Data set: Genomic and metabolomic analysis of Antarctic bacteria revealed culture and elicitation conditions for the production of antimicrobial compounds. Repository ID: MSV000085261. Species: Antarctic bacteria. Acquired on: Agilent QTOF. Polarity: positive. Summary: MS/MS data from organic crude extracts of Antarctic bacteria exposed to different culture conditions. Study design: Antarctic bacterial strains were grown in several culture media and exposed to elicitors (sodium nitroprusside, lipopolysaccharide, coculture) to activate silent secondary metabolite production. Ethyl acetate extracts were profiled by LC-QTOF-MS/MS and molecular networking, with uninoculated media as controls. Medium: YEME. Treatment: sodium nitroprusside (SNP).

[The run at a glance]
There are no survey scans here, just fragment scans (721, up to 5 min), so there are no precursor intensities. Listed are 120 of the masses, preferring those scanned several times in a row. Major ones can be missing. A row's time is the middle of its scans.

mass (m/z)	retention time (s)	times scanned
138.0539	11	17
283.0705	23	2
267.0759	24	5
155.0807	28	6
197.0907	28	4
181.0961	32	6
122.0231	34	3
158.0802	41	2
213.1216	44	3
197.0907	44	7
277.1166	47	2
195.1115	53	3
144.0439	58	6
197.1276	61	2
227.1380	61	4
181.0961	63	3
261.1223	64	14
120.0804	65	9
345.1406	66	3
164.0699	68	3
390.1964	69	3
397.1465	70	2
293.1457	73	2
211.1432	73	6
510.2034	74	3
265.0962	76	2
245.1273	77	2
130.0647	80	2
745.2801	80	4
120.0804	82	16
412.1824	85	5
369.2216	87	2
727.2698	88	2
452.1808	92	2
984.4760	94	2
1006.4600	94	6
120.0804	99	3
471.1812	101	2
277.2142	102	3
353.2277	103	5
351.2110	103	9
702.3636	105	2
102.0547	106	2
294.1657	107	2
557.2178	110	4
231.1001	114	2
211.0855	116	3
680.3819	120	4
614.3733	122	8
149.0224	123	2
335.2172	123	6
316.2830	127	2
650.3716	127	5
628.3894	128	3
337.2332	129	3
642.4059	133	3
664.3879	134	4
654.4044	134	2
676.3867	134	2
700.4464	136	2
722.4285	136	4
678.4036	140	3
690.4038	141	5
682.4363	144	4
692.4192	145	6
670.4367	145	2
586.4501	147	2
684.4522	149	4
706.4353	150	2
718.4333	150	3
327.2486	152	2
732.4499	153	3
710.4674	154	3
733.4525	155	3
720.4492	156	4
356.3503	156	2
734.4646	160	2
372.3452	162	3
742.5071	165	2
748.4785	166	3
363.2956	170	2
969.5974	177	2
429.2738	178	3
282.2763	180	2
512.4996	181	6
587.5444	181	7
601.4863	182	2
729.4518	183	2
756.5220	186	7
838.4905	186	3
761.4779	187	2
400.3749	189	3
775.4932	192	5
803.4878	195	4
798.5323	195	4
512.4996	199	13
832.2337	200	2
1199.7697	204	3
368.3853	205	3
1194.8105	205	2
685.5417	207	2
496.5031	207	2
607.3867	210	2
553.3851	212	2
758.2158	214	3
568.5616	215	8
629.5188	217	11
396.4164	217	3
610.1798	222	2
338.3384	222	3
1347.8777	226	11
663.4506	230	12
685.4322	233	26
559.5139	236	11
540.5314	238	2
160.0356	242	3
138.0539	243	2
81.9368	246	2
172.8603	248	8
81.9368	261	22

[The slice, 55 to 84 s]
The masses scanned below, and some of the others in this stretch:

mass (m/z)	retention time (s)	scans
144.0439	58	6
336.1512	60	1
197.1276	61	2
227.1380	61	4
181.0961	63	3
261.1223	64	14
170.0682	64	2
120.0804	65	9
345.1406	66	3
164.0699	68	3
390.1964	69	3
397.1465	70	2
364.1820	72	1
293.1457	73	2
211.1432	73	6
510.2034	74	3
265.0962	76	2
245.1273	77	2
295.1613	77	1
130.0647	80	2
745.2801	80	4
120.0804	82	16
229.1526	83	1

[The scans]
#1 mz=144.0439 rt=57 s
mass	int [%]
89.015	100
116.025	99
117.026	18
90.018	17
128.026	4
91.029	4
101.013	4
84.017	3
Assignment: Ion formula probably C9H6NO+. A better scan would help confirm this. Much of the strong signal is not assigned to this ion.

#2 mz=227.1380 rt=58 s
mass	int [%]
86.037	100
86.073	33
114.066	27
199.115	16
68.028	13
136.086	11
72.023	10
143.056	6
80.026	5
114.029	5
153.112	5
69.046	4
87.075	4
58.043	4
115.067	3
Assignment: Tentatively cyclo(L-Leu-L-4-Hyp), CC(C)CC1NC(=O)C2CC(O)CN2C1=O or a related isomer (C11H18N2O3, [M+H]+). Class: Carboxylic acids and derivatives. A better scan would help confirm this.
Chance of each structure for C11H18N2O3 [M+H]+:
cyclo(L-Leu-L-4-Hyp), CC(C)CC1NC(=O)C2CC(O)CN2C1=O: 0.21
CC(C)CC1NC(=O)C2C(O)CCN2C1=O: 0.05
CCC(C)C1NC(=O)C2CC(O)CN2C1=O: 0.04
CCC(C)C1NC(=O)C2C(O)CCN2C1=O: 0.04
not listed: 0.66

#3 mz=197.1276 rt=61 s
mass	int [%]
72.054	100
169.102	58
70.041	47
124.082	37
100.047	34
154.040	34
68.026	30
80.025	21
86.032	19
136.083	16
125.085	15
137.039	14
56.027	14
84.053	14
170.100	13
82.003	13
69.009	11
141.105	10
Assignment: Composition C10H17N2O2+; not identified further. A better scan would help confirm this. Much of the strong signal is not assigned to this ion.

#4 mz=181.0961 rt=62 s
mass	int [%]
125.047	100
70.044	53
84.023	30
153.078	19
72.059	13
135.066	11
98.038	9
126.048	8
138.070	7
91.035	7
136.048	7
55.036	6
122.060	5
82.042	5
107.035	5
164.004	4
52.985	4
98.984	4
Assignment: Ion formula probably C9H13N2O2+.
Peak formulas, by exact mass:
122.060: C7H8NO+ loss of C2H5NO

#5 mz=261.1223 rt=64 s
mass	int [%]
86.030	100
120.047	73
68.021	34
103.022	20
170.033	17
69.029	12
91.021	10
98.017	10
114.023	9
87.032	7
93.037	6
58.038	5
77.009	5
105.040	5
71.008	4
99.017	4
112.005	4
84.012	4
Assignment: Composition C14H17N2O3+; not identified further. A better scan would help confirm this. Much of the strong signal is not assigned to this ion.

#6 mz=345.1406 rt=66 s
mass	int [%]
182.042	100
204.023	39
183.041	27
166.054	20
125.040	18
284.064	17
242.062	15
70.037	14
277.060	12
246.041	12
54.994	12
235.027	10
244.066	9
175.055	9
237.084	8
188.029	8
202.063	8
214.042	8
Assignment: Ion formula probably C18H21N2O5+. A better scan would help confirm this. Much of the strong signal is not assigned to this ion.

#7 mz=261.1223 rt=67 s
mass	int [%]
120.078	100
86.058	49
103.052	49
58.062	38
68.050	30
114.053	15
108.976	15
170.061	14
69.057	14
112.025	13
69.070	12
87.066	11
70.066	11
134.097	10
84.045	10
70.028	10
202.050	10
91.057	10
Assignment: Ion C14H17N2O3+, likely [M+H]+ of C14H16N2O3; structure open. Class: Carboxylic acids and derivatives.
Chance of each structure for C14H16N2O3 [M+H]+:
cyclo(Phe-4-Hyp), O=C1C(Cc2ccccc2)N=C(O)C2CC(O)CN12: 0.42
cyclo(-L-Phe-D-6-Hyp), O=C1C(Cc2ccccc2)N=C(O)C2(O)CCCN12: 0.21
O=C1NC(Cc2ccccc2)C(=O)N2CCC(O)C12: 0.07
3S-hydroxylcyclo(S-Pro-S-Phe), O=C1NC(Cc2ccccc2)C(=O)N2C(O)CCC12: 0.06
not listed: 0.24
Peak formulas, by exact mass:
202.050: C11H8NO3+ loss of C3H9N
170.061: C11H8NO+ loss of C3H9NO2
134.097: C9H12N+ loss of C5H5NO3
114.053: C5H8NO2+ loss of C9H9NO
84.045: C4H6NO+ loss of C10H11NO2
70.066: C4H8N+ loss of C10H9NO3
70.028: C3H4NO+ loss of C11H13NO2
69.070: C5H9+ loss of C9H8N2O3
68.050: C4H6N+ loss of C10H11NO3

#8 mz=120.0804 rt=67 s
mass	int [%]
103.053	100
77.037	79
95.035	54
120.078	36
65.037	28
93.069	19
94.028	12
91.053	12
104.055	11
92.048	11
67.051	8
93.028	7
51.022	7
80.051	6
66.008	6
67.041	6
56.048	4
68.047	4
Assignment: Composition C8H10N+; not identified further. A better scan would help confirm this.
Peak formulas, by exact mass:
103.053: C8H7+ loss of NH3
93.069: C7H9+ loss of HCN
92.048: C6H6N+ loss of C2H4
91.053: C7H7+ loss of CH3N
80.051: C5H6N+ loss of C3H4
77.037: C6H5+ loss of C2H5N
65.037: C5H5+ loss of C3H5N
56.048: C3H6N+ loss of C5H4
51.022: C4H3+ loss of C4H7N

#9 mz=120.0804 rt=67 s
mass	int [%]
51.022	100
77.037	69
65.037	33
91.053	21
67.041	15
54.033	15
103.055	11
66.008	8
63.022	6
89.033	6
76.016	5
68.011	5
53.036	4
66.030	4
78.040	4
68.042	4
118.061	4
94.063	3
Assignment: Composition C8H10N+; not identified further. Class: Benzene and substituted derivatives.
Peak formulas, by exact mass:
103.055: C8H7+ loss of NH3
91.053: C7H7+ loss of CH3N
77.037: C6H5+ loss of C2H5N
63.022: C5H3+ loss of C3H7N
54.033: C3H4N+ loss of C5H6
51.022: C4H3+ loss of C4H7N

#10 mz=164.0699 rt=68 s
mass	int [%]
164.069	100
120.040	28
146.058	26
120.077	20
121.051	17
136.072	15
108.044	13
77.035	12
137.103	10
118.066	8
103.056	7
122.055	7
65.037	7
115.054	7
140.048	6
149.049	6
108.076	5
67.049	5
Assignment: Composition C9H10NO2+; not identified further.

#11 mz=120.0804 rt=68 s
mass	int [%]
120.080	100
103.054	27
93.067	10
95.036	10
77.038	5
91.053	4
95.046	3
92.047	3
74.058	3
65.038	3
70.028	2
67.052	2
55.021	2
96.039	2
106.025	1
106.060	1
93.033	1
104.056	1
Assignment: Composition C8H10N+; not identified further.
Peak formulas, by exact mass:
120.080: C8H10N+ precursor
103.054: C8H7+ loss of NH3
91.053: C7H7+ loss of CH3N
77.038: C6H5+ loss of C2H5N
65.038: C5H5+ loss of C3H5N

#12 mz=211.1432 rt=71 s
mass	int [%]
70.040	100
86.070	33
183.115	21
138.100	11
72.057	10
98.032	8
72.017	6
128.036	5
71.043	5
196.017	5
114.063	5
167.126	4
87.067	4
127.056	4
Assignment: Ion formula probably C11H19N2O2+.

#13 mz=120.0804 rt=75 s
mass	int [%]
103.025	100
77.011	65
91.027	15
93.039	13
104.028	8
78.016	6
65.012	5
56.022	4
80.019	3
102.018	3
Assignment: Ion formula probably C8H10N+. Much of the strong signal is not assigned to this ion.

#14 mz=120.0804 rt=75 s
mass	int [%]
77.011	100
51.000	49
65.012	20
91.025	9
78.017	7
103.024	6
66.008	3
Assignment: Ion formula probably C8H10N+. A better scan would help confirm this. Much of the strong signal is not assigned to this ion.

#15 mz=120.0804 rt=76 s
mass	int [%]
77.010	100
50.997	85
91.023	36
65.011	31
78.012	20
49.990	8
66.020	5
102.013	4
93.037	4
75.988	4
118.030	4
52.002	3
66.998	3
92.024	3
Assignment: Ion formula probably C8H10N+. A better scan would help confirm this. Much of the strong signal is not assigned to this ion.

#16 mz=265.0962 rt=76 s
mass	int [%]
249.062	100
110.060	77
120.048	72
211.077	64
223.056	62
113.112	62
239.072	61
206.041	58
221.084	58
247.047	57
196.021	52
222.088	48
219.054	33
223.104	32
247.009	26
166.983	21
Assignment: Ion formula probably C16H13N2O2+. A better scan would help confirm this.

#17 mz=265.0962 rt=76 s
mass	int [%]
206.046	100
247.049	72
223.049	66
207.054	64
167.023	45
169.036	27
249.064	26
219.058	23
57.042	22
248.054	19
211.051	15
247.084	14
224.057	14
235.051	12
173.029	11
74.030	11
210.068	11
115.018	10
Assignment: Tentatively Perlolyrine, OCc1ccc(-c2nccc3c2[nH]c2ccccc23)o1 (C16H12N2O2, [M+H]+). A better scan would help confirm this.
Chance of each structure for C16H12N2O2 [M+H]+:
Perlolyrine, OCc1ccc(-c2nccc3c2[nH]c2ccccc23)o1: 0.69
not listed: 0.31
Peak formulas, by exact mass:
249.064: C15H9N2O2+ loss of CH4
247.084: C16H11N2O+ loss of H2O
223.049: C13H7N2O2+ loss of C3H6
211.051: C12H7N2O2+ loss of C4H6
207.054: C13H7N2O+ loss of C3H6O

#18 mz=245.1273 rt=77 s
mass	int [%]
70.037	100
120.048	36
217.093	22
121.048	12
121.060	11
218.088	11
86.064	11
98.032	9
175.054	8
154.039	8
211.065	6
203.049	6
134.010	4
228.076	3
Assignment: Composition C14H17N2O2+; not identified further. A better scan would help confirm this.

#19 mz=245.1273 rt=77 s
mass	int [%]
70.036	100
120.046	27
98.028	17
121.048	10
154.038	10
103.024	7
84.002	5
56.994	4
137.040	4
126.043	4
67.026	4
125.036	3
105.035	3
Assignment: Ion formula probably C14H17N2O2+. A better scan would help confirm this. Much of the strong signal is not assigned to this ion.

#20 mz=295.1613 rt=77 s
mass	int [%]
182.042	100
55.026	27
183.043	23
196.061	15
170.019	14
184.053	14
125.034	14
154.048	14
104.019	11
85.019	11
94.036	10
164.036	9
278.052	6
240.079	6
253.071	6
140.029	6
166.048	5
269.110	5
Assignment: Ion C13H24N2NaO4+, likely [M+Na]+ of C13H24N2O4; structure open. Class: Carboxylic acids and derivatives. A better scan would help confirm this.
Chance of each structure for C13H24N2O4 [M+Na]+:
N-octanoylglutamine, CCCCCCCC(=O)NC(CCC(N)=O)C(=O)O: 0.17
not listed: 0.83
Peak formulas, by exact mass:
182.042: C6H9NNaO4+ loss of C7H15N
166.048: C6H9NNaO3+ loss of C7H15NO
125.034: C5H5N2O2+

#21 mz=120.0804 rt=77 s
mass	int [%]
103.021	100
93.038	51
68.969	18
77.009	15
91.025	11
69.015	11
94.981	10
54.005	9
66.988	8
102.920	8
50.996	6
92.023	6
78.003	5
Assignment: Ion formula probably C8H10N+.

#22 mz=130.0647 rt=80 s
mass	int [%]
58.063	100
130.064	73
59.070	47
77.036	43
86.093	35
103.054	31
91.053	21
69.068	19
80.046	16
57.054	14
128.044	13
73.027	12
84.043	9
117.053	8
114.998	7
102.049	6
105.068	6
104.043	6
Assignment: Composition C9H8N+; not identified further. A better scan would help confirm this. Much of the strong signal is not assigned to this ion.

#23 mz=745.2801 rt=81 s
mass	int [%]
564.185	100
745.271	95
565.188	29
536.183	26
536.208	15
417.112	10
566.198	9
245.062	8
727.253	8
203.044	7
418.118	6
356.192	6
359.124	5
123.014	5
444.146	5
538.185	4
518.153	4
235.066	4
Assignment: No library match. Tentative formulas, best first: C36H45N2O15+, score 0.10.

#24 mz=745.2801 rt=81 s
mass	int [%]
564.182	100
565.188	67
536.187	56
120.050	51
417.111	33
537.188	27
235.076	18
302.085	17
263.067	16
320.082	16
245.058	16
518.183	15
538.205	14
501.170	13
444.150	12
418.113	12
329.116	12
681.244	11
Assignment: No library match. Tentative formulas, best first: C36H45N2O15+, score 0.27.

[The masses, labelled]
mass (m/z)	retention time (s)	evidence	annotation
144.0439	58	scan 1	tentatively C9H6NO+ (the spectrum may be mixed)
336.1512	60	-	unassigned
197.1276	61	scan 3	probably C10H17N2O2+ (the spectrum may be mixed)
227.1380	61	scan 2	tentatively cyclo(L-Leu-L-4-Hyp) or an isomer, C11H18N2O3 [M+H]+
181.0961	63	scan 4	tentatively C9H13N2O2+
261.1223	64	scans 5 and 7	probably C14H16N2O3 [M+H]+
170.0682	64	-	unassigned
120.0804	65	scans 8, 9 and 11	probably C8H10N+
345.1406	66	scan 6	tentatively C18H21N2O5+ (the spectrum may be mixed)
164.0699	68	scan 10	probably C9H10NO2+
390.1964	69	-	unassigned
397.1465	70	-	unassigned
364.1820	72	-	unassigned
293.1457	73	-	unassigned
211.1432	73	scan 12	tentatively C11H19N2O2+
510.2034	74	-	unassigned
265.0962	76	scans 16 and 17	tentatively Perlolyrine, C16H12N2O2 [M+H]+
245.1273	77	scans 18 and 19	probably C14H17N2O2+
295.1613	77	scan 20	probably C13H24N2O4 [M+Na]+
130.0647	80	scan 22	probably C9H8N+ (the spectrum may be mixed)
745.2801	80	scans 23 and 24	unassigned
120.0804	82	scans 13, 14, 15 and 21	tentatively C8H10N+ (the spectrum may be mixed)
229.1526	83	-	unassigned